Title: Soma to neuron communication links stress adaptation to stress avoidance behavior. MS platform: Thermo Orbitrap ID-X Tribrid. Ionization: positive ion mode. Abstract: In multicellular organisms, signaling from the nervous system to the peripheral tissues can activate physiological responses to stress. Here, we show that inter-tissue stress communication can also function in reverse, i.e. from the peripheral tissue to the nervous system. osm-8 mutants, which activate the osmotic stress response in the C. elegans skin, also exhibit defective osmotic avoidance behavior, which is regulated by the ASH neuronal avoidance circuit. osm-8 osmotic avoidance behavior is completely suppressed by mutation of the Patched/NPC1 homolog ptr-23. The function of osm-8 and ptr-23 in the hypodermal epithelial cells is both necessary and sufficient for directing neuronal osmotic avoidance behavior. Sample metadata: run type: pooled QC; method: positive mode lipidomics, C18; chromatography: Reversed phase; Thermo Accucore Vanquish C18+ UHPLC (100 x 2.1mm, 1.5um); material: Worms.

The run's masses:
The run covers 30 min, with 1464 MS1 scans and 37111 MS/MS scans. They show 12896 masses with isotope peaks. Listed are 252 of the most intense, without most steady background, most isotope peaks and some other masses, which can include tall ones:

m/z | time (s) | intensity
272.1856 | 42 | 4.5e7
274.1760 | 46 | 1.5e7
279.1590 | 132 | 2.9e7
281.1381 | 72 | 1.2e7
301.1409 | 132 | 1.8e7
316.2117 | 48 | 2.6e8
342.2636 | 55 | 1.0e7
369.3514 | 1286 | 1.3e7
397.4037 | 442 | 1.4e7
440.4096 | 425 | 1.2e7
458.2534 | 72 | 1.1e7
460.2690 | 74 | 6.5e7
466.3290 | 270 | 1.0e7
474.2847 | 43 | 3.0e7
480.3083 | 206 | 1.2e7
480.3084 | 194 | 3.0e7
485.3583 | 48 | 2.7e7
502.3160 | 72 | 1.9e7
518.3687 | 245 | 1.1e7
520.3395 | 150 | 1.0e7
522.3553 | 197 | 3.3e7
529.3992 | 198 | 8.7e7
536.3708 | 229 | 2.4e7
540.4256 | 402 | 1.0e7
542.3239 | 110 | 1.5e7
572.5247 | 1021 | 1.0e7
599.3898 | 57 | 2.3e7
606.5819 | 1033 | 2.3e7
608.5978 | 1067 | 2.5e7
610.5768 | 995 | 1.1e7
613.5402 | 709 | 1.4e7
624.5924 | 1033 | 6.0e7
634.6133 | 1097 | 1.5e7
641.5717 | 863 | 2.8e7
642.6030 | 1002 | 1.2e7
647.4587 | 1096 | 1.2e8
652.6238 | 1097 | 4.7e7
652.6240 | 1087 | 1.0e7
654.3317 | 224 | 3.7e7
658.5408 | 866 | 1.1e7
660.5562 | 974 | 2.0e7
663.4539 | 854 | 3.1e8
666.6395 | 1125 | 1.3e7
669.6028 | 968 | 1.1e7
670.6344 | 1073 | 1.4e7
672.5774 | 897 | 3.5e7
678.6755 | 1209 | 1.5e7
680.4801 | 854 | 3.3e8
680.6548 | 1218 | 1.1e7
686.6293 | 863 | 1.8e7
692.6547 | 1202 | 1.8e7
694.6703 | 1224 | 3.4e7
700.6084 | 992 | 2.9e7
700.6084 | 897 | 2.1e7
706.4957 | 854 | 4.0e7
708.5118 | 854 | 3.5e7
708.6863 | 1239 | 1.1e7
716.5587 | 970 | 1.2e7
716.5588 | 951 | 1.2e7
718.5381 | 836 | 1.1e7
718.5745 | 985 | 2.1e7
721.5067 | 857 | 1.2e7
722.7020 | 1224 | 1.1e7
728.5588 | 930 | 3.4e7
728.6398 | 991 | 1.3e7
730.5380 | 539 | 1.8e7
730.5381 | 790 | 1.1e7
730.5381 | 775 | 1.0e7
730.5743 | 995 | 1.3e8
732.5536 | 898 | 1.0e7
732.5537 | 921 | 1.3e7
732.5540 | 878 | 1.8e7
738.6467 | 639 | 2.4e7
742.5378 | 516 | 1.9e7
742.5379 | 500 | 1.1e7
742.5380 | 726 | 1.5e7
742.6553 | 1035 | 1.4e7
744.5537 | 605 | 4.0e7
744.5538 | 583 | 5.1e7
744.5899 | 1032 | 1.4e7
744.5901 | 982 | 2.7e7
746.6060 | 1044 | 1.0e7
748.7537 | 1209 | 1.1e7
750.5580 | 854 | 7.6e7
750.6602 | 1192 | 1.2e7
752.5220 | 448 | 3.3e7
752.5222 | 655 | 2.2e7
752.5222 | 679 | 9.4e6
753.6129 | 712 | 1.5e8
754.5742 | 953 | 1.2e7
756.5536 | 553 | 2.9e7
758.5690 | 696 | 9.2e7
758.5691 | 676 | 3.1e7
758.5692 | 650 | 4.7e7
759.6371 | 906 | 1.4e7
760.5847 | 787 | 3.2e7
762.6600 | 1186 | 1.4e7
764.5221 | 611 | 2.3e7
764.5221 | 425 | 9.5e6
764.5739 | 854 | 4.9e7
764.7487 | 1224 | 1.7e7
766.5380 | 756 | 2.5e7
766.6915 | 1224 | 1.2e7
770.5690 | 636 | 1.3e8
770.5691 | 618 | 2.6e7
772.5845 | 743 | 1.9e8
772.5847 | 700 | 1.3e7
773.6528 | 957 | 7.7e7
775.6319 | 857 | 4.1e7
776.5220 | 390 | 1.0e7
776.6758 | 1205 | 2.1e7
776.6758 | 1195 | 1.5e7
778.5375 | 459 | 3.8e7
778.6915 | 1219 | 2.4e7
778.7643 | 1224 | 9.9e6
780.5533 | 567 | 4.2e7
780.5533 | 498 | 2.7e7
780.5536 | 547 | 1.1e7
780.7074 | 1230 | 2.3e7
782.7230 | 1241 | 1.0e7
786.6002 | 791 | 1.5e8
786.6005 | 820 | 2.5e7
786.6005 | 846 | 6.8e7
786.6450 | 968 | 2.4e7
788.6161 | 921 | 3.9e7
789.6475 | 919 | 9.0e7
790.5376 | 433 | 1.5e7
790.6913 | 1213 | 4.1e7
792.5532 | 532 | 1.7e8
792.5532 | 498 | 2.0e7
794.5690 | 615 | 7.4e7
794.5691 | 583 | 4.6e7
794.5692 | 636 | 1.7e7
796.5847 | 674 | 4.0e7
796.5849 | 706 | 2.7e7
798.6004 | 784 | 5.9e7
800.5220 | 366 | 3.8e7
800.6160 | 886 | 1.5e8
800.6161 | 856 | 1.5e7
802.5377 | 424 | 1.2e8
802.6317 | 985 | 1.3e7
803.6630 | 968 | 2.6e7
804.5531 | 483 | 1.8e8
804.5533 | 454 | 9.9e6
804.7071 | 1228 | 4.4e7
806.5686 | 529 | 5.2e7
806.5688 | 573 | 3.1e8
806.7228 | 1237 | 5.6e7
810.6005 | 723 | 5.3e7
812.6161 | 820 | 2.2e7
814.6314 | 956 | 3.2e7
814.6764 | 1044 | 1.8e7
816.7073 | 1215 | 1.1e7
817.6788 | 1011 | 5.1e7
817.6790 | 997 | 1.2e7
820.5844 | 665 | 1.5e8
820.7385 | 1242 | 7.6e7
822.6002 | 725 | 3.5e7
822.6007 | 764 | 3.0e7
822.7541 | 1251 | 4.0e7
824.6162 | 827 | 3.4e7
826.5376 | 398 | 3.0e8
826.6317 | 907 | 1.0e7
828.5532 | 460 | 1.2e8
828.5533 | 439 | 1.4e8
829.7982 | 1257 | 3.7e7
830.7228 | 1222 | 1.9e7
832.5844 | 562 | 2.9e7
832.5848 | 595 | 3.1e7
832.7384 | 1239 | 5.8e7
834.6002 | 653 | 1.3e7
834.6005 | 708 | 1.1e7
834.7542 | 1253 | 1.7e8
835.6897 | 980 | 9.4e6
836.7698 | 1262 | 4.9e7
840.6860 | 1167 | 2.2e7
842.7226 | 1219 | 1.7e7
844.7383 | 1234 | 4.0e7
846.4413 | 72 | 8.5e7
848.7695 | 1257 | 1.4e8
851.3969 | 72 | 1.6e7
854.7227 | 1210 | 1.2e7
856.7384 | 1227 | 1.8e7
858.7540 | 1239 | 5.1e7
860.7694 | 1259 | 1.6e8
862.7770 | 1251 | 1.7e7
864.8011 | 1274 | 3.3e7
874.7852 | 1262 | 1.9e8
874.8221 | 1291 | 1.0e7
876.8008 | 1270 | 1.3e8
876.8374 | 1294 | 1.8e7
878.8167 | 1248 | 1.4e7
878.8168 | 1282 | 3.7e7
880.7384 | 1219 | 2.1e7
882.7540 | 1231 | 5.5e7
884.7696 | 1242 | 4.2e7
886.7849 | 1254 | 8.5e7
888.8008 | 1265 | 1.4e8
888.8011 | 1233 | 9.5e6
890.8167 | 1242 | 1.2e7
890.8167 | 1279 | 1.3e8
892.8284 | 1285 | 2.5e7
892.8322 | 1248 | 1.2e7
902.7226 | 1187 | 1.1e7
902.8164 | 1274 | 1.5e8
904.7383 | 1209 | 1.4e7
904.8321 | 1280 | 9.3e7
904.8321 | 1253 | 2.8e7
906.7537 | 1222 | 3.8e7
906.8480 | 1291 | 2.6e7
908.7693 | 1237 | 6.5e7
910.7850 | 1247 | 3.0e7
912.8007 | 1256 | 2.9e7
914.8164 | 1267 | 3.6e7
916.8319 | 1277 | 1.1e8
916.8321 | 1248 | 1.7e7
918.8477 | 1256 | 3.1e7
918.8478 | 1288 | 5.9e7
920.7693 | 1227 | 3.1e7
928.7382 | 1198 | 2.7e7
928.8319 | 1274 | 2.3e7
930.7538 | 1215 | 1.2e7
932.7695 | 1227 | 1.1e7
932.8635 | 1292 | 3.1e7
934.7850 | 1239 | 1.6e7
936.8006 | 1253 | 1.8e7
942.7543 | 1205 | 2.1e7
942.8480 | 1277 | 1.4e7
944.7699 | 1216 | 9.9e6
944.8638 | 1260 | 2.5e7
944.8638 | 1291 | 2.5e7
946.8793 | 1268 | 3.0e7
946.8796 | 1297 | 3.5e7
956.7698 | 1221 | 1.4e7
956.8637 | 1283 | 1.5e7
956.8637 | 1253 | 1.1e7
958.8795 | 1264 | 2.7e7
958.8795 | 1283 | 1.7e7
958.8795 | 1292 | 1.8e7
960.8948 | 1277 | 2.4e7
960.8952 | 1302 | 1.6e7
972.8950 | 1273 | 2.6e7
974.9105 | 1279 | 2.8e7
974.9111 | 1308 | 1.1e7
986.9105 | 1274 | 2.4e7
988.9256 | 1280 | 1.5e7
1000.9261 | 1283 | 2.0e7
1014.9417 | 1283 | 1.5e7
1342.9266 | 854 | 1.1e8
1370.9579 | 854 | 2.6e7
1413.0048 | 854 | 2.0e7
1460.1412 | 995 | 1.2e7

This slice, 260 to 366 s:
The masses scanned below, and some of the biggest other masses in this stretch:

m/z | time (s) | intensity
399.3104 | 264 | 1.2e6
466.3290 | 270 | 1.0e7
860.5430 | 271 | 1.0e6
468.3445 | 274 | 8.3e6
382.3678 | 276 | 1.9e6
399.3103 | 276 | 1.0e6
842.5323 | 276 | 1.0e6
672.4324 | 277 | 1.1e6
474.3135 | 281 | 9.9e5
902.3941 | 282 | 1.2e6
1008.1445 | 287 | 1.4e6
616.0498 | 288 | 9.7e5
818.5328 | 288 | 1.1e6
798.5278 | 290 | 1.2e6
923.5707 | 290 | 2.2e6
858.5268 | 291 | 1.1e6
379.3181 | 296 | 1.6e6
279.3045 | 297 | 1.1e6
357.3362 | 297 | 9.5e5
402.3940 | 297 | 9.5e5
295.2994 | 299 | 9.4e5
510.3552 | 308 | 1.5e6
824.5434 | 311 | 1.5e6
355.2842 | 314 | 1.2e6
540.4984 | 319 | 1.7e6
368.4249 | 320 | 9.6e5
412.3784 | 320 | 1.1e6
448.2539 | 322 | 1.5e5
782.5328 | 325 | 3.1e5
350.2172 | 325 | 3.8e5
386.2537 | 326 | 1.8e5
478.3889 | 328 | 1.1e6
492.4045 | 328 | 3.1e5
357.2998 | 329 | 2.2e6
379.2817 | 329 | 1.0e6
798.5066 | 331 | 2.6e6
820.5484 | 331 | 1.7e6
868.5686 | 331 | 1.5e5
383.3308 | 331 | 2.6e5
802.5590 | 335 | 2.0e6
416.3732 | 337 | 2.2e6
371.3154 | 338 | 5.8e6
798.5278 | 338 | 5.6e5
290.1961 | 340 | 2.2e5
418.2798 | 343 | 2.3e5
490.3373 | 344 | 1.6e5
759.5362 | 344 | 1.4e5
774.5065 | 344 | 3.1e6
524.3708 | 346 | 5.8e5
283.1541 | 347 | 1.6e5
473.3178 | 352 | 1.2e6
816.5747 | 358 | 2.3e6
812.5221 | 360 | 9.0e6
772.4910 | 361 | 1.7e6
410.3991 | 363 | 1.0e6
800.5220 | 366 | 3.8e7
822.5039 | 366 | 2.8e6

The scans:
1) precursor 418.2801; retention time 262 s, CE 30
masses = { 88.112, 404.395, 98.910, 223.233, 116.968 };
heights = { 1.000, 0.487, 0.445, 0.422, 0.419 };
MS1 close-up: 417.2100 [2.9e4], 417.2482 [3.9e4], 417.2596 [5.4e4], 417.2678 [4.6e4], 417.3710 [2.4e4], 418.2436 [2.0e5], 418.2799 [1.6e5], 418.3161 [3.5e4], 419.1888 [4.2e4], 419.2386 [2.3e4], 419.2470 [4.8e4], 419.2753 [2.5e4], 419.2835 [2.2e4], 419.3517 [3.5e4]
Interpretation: Ion formula C21H40NO7+; adduct and structure open. A better scan would help confirm this. Some main peaks are unassigned, so the spectrum may be mixed. The spectrum may be mixed.

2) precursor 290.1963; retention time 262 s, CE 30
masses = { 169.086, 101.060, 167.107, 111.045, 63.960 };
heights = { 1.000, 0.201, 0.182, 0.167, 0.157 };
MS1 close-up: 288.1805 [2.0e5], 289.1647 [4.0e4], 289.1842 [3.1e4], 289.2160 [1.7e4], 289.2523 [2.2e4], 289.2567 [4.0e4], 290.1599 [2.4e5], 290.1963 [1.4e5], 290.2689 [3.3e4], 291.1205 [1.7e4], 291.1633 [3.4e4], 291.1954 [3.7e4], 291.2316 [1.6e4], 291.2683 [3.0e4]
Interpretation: Tentative composition C14H28NO5+. A better scan would help confirm this. Some main peaks are unassigned, so the spectrum may be mixed. The spectrum may be mixed.

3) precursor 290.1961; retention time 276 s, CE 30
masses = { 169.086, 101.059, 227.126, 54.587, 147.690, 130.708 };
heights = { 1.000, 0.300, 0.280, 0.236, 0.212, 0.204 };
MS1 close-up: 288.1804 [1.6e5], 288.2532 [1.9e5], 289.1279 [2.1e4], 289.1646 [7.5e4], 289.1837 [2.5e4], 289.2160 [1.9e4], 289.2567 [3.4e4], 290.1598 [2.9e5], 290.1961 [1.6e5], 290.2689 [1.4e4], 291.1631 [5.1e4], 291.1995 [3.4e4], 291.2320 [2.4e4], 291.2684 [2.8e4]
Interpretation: Tentative composition C14H28NO5+. A better scan would help confirm this. Some main peaks are unassigned, so the spectrum may be mixed. The spectrum may be mixed.

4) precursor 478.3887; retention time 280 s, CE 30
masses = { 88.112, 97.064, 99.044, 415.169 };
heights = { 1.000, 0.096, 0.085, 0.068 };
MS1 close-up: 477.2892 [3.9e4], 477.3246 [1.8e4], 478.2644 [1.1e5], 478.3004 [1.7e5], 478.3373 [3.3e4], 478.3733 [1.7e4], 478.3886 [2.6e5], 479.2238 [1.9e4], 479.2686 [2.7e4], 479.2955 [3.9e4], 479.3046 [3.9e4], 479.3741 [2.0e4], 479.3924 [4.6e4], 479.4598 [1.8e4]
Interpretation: Tentative composition C29H52NO4+. The spectrum may be mixed.
Peak formulas, by exact mass:
  m/z 88.112 C5H14N+
  m/z 97.064 C6H9O+
  m/z 99.044 C5H7O2+

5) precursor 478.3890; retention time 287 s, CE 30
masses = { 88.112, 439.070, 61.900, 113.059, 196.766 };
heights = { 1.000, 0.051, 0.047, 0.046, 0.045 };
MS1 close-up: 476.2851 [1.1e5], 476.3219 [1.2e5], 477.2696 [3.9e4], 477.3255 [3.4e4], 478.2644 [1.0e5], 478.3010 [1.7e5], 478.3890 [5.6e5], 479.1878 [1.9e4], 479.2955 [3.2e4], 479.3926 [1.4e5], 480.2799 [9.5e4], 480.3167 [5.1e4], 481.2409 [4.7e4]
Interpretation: Ion formula C29H52NO4+; adduct and structure open. Likely class: Steroids and steroid derivatives.
Peak formulas, by exact mass:
  m/z 88.112 C5H14N+
  m/z 113.059 C6H9O2+

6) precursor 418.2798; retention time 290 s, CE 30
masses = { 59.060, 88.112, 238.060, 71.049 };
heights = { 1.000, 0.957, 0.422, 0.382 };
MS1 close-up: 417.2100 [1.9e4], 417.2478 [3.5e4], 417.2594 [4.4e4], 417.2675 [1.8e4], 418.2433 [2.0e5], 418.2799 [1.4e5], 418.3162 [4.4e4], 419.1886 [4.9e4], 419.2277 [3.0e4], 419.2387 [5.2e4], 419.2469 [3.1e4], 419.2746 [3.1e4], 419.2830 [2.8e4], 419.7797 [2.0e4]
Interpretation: Tentative composition C21H40NO7+. A better scan would help confirm this. Some main peaks are unassigned, so the spectrum may be mixed. The spectrum may be mixed.

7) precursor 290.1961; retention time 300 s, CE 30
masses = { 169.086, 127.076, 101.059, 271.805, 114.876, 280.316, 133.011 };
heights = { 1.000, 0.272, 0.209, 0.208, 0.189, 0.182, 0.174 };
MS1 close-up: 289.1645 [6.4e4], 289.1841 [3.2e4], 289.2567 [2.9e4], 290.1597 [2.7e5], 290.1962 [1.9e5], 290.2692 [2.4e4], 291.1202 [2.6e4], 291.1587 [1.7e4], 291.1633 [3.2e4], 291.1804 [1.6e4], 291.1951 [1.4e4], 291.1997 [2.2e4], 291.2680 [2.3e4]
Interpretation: Tentative composition C14H28NO5+. A better scan would help confirm this. Some main peaks are unassigned, so the spectrum may be mixed. The spectrum may be mixed.

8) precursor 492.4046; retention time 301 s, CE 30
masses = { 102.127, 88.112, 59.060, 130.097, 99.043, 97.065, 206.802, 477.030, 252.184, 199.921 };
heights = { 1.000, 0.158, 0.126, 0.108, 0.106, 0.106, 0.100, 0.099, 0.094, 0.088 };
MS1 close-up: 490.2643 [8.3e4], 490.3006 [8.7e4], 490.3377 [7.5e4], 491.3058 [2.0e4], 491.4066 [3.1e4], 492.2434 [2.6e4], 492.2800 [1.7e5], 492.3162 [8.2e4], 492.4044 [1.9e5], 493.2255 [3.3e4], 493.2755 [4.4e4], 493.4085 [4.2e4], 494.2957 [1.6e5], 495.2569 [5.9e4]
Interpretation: Tentative composition C30H54NO4+. The spectrum may be mixed.
Peak formulas, by exact mass:
  m/z 88.112 C5H14N+
  m/z 97.065 C6H9O+
  m/z 99.043 C5H7O2+
  m/z 102.127 C6H16N+

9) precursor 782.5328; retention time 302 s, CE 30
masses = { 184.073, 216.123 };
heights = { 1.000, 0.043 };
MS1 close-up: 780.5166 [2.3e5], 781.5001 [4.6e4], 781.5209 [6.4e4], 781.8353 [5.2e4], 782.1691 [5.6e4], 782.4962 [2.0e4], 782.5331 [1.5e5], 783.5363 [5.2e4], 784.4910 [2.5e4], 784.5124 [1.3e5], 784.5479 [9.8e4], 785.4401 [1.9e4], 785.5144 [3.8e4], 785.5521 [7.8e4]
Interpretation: Tentative composition C43H77NO9P+.
Peak formulas, by exact mass:
  m/z 184.073 C5H15NO4P+
  m/z 216.123 C10H18NO4+

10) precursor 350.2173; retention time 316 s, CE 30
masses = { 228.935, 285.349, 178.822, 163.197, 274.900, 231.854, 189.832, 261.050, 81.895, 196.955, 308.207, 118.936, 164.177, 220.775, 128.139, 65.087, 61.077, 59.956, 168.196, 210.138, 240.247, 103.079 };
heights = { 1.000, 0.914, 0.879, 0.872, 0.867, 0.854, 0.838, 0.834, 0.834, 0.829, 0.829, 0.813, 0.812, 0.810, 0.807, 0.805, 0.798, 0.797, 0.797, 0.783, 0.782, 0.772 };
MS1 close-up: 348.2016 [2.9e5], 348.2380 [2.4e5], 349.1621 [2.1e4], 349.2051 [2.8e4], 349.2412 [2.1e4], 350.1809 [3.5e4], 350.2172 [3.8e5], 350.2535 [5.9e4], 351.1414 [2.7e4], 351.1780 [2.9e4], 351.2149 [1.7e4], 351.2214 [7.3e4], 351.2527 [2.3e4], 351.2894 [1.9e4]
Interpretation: Tentative composition C16H32NO7+. This ion alone may not settle the call. Some main peaks are unassigned, so the spectrum may be mixed.

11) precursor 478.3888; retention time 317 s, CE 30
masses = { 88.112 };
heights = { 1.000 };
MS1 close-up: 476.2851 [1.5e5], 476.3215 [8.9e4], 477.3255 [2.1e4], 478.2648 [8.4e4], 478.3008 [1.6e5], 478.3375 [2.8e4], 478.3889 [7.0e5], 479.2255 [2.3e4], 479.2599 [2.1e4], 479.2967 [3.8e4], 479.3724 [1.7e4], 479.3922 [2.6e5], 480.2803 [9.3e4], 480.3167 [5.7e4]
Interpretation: Tentative composition C29H52NO4+.
Peak formulas, by exact mass:
  m/z 88.112 C5H14N+

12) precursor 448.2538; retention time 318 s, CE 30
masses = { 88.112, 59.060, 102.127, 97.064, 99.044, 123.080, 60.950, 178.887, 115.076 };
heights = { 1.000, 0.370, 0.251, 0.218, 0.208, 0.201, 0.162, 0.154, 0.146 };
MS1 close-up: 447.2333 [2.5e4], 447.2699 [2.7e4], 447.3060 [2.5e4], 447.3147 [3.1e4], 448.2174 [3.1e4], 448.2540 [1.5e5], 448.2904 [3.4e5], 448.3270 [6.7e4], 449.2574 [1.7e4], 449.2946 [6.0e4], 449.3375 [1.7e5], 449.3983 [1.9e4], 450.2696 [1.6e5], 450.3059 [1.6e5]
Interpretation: Small ions: 123.080 C8H11O+, 102.127 C6H16N+, 99.044 C5H7O2+, 97.064 C6H9O+, 88.112 C5H14N+, 59.060 C2H7N2+. The spectrum may be mixed.

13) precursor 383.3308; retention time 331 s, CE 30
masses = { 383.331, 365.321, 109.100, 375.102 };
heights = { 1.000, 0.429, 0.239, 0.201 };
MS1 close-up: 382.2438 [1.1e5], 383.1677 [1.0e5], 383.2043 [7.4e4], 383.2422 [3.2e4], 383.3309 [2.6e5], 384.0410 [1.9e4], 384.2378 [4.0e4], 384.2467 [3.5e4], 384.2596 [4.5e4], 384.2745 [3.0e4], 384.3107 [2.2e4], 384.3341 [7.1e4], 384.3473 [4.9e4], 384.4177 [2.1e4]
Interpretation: Ion formula C27H43O+; adduct and structure open.
Peak formulas, by exact mass:
  m/z 109.100 C8H13+
  m/z 365.321 C27H41+ loss of H2O
  m/z 383.331 precursor
Possible structures (probability):
  cholesta-5,7-dien-3beta,25-diol, CC(CCCC(C)(C)O)C1CCC2C3=CC=C4CC(O)CCC4(C)C3CCC21C as [M+H-H2O]+, p=0.18
  CC(C)=CCCC(C)C1CC=C2C3=C(CCC21C)C1(C)CCC(O)CC1CC3 as [M+H]+, p=0.05
  CC(CC1CCCC1)C1CCC2C3=CC=C4CC(O)CCC4(C)C3CCC21C as [M+H]+, p=0.05
  not listed, p=0.72

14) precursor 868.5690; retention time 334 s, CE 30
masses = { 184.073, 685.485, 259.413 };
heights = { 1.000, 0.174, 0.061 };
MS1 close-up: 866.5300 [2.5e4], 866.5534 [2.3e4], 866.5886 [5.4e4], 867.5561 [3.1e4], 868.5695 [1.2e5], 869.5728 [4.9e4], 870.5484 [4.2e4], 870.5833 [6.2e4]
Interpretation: Tentative composition C45H84NNaO11P+. This ion alone may not settle the call.

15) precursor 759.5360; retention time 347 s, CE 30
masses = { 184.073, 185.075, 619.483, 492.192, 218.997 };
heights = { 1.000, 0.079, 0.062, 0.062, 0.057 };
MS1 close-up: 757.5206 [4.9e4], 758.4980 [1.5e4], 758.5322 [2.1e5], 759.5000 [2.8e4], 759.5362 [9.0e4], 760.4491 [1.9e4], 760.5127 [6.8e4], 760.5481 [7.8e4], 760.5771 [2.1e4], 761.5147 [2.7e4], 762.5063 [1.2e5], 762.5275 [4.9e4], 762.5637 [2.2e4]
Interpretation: Tentative composition C41H77NO9P+.

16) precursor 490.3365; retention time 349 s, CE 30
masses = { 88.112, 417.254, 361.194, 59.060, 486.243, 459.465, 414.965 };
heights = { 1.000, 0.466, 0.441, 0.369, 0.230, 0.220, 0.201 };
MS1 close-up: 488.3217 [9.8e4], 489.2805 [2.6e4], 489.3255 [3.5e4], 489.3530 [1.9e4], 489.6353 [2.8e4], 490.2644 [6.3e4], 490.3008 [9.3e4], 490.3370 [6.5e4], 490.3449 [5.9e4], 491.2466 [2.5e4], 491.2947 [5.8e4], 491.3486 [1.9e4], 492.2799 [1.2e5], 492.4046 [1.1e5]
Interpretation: Small ions: 88.112 C5H14N+, 59.060 C2H7N2+. The spectrum may be mixed.

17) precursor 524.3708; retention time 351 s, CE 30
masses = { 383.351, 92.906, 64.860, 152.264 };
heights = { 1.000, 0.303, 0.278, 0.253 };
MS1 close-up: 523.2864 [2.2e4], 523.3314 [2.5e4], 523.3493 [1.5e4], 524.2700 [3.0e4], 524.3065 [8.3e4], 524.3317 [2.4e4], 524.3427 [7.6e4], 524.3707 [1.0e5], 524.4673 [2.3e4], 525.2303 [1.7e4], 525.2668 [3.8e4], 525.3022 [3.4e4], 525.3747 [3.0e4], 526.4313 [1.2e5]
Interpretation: Ion formula C26H55NO7P+; adduct and structure open. Likely class: Glycerophospholipids. A better scan would help confirm this. The spectrum may be mixed.
Peak formulas, by exact mass:
  m/z 383.351 C24H47O3+ loss of C2H8NO4P

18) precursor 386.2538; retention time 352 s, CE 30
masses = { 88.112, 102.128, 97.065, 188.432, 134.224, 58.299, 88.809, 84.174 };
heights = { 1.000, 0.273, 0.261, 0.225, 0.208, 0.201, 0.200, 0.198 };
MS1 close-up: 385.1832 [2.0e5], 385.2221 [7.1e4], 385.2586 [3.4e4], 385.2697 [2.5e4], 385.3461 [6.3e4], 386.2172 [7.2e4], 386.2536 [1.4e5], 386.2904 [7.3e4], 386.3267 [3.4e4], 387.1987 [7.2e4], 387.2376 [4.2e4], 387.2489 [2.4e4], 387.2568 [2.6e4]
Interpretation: Tentative composition C20H36NO6+. A better scan would help confirm this. The spectrum may be mixed.
Peak formulas, by exact mass:
  m/z 88.112 C5H14N+
  m/z 97.065 C6H9O+
  m/z 102.128 C6H16N+

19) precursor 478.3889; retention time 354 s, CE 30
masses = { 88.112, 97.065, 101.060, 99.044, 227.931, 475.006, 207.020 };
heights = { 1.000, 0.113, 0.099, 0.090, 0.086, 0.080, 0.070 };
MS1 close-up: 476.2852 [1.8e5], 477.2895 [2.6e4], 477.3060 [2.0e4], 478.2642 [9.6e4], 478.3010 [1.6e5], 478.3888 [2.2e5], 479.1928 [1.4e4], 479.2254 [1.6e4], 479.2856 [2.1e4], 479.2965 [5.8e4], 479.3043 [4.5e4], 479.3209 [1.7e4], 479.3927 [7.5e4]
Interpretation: Tentative composition C29H52NO4+. The spectrum may be mixed.
Peak formulas, by exact mass:
  m/z 88.112 C5H14N+
  m/z 97.065 C6H9O+
  m/z 99.044 C5H7O2+
  m/z 101.060 C5H9O2+

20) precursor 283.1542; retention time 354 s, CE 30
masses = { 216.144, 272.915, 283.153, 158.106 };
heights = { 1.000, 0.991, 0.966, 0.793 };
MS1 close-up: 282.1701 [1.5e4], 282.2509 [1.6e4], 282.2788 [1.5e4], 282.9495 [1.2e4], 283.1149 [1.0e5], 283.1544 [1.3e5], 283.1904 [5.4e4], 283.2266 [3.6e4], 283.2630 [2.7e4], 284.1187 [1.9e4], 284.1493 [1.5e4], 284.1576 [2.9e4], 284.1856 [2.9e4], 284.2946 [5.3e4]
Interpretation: Tentative composition C15H23O5+. This ion alone may not settle the call. Some main peaks are unassigned, so the spectrum may be mixed. The spectrum may be mixed.

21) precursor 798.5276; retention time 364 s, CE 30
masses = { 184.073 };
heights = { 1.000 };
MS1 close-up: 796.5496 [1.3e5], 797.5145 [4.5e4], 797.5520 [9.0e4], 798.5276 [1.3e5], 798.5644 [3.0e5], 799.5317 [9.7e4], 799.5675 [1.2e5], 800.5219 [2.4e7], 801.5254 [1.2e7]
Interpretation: Likely formula C43H76NO10P ([M+H]+, ion C43H77NO10P+). Likely class: Glycerophospholipids. The spectrum may be mixed.
Peak formulas, by exact mass:
  m/z 184.073 C5H15NO4P+
Possible structures for C43H76NO10P [M+H]+ (probability):
  CCCCCCCCCCCCCCC(=O)OCC(COP(=O)([O-])OCC[N+](C)(C)C)OC(=O)CCCC=CCC1C=CC(=O)C1C=CC(O)CCCCC, p=0.15
  CCCCCCCCCCCCCCC(=O)OC(COC(=O)CCCC=CCC1C=CC(=O)C1C=CC(O)CCCCC)COP(=O)([O-])OCC[N+](C)(C)C, p=0.07
  not listed, p=0.78

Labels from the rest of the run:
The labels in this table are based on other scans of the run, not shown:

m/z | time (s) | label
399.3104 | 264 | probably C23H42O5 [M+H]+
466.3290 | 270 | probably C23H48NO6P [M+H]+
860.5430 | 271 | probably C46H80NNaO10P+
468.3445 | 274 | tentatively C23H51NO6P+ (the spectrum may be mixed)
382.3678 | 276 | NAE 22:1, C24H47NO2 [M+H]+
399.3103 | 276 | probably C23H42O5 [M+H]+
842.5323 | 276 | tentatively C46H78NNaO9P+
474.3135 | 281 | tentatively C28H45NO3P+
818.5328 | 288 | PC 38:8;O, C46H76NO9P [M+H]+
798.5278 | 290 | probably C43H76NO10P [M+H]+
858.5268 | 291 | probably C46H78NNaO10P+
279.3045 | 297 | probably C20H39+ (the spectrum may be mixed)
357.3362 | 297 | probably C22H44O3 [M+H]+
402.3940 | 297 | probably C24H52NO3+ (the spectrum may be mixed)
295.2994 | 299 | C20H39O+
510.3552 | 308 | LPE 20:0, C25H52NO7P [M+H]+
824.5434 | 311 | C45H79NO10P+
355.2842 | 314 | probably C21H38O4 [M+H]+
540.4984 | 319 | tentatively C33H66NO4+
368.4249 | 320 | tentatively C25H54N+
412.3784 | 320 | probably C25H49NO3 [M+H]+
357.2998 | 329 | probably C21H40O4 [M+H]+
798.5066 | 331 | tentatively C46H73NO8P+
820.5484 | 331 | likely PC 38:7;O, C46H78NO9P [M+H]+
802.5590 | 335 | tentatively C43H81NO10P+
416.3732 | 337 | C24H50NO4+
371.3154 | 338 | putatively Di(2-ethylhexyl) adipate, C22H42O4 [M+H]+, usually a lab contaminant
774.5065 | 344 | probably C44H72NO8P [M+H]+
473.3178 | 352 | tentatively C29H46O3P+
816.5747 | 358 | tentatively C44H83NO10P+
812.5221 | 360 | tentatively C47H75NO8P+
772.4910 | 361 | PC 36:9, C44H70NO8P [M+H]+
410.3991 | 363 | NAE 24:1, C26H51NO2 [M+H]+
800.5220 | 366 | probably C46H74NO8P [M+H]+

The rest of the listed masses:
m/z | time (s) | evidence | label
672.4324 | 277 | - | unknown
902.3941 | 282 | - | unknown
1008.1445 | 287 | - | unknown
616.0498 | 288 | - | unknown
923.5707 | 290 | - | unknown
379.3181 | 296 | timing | probably [M+Na]+ of the molecule that gives 357.3362 (C22H44O3)
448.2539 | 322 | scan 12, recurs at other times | unknown (perhaps background, or a peak's tail)
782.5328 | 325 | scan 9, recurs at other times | tentatively C43H77NO9P+ (perhaps background, or a peak's tail)
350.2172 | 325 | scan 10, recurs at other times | tentatively C16H32NO7+ (the spectrum may be mixed) (perhaps background, or a peak's tail)
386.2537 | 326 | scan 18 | tentatively C20H36NO6+ (the spectrum may be mixed)
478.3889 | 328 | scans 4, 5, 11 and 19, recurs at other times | tentatively C29H52NO4+ (the spectrum may be mixed) (perhaps background, or a peak's tail)
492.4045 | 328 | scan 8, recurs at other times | tentatively C30H54NO4+ (the spectrum may be mixed) (perhaps background, or a peak's tail)
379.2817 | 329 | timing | probably [M+Na]+ of the molecule that gives 357.2998 (C21H40O4)
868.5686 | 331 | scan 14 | tentatively C45H84NNaO11P+
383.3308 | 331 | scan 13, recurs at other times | C27H43O+ (perhaps background, or a peak's tail)
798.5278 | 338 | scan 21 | probably C43H76NO10P [M+H]+ (the spectrum may be mixed)
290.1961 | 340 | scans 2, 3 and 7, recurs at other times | tentatively C14H28NO5+ (the spectrum may be mixed) (perhaps background, or a peak's tail)
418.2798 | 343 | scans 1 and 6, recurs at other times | probably C21H40NO7+ (the spectrum may be mixed) (perhaps background, or a peak's tail)
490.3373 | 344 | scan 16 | unknown
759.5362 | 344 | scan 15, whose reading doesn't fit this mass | unknown
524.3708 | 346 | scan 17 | probably C26H55NO7P+ (the spectrum may be mixed)
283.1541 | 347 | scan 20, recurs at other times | tentatively C15H23O5+ (the spectrum may be mixed) (perhaps background, or a peak's tail)
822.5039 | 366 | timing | probably [M+Na]+ of the molecule that gives 800.5220 (C46H74NO8P)

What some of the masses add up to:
- At 297 s, 2 masses probably come from one molecule, C22H44O3: 357.3362 [M+H]+ and 379.3181 [M+Na]+.
- At 329 s, 2 masses probably come from one molecule, C21H40O4: 357.2998 [M+H]+ and 379.2817 [M+Na]+.
- At 366 s, 2 masses probably come from one molecule, C46H74NO8P: 800.5220 [M+H]+ and 822.5039 [M+Na]+.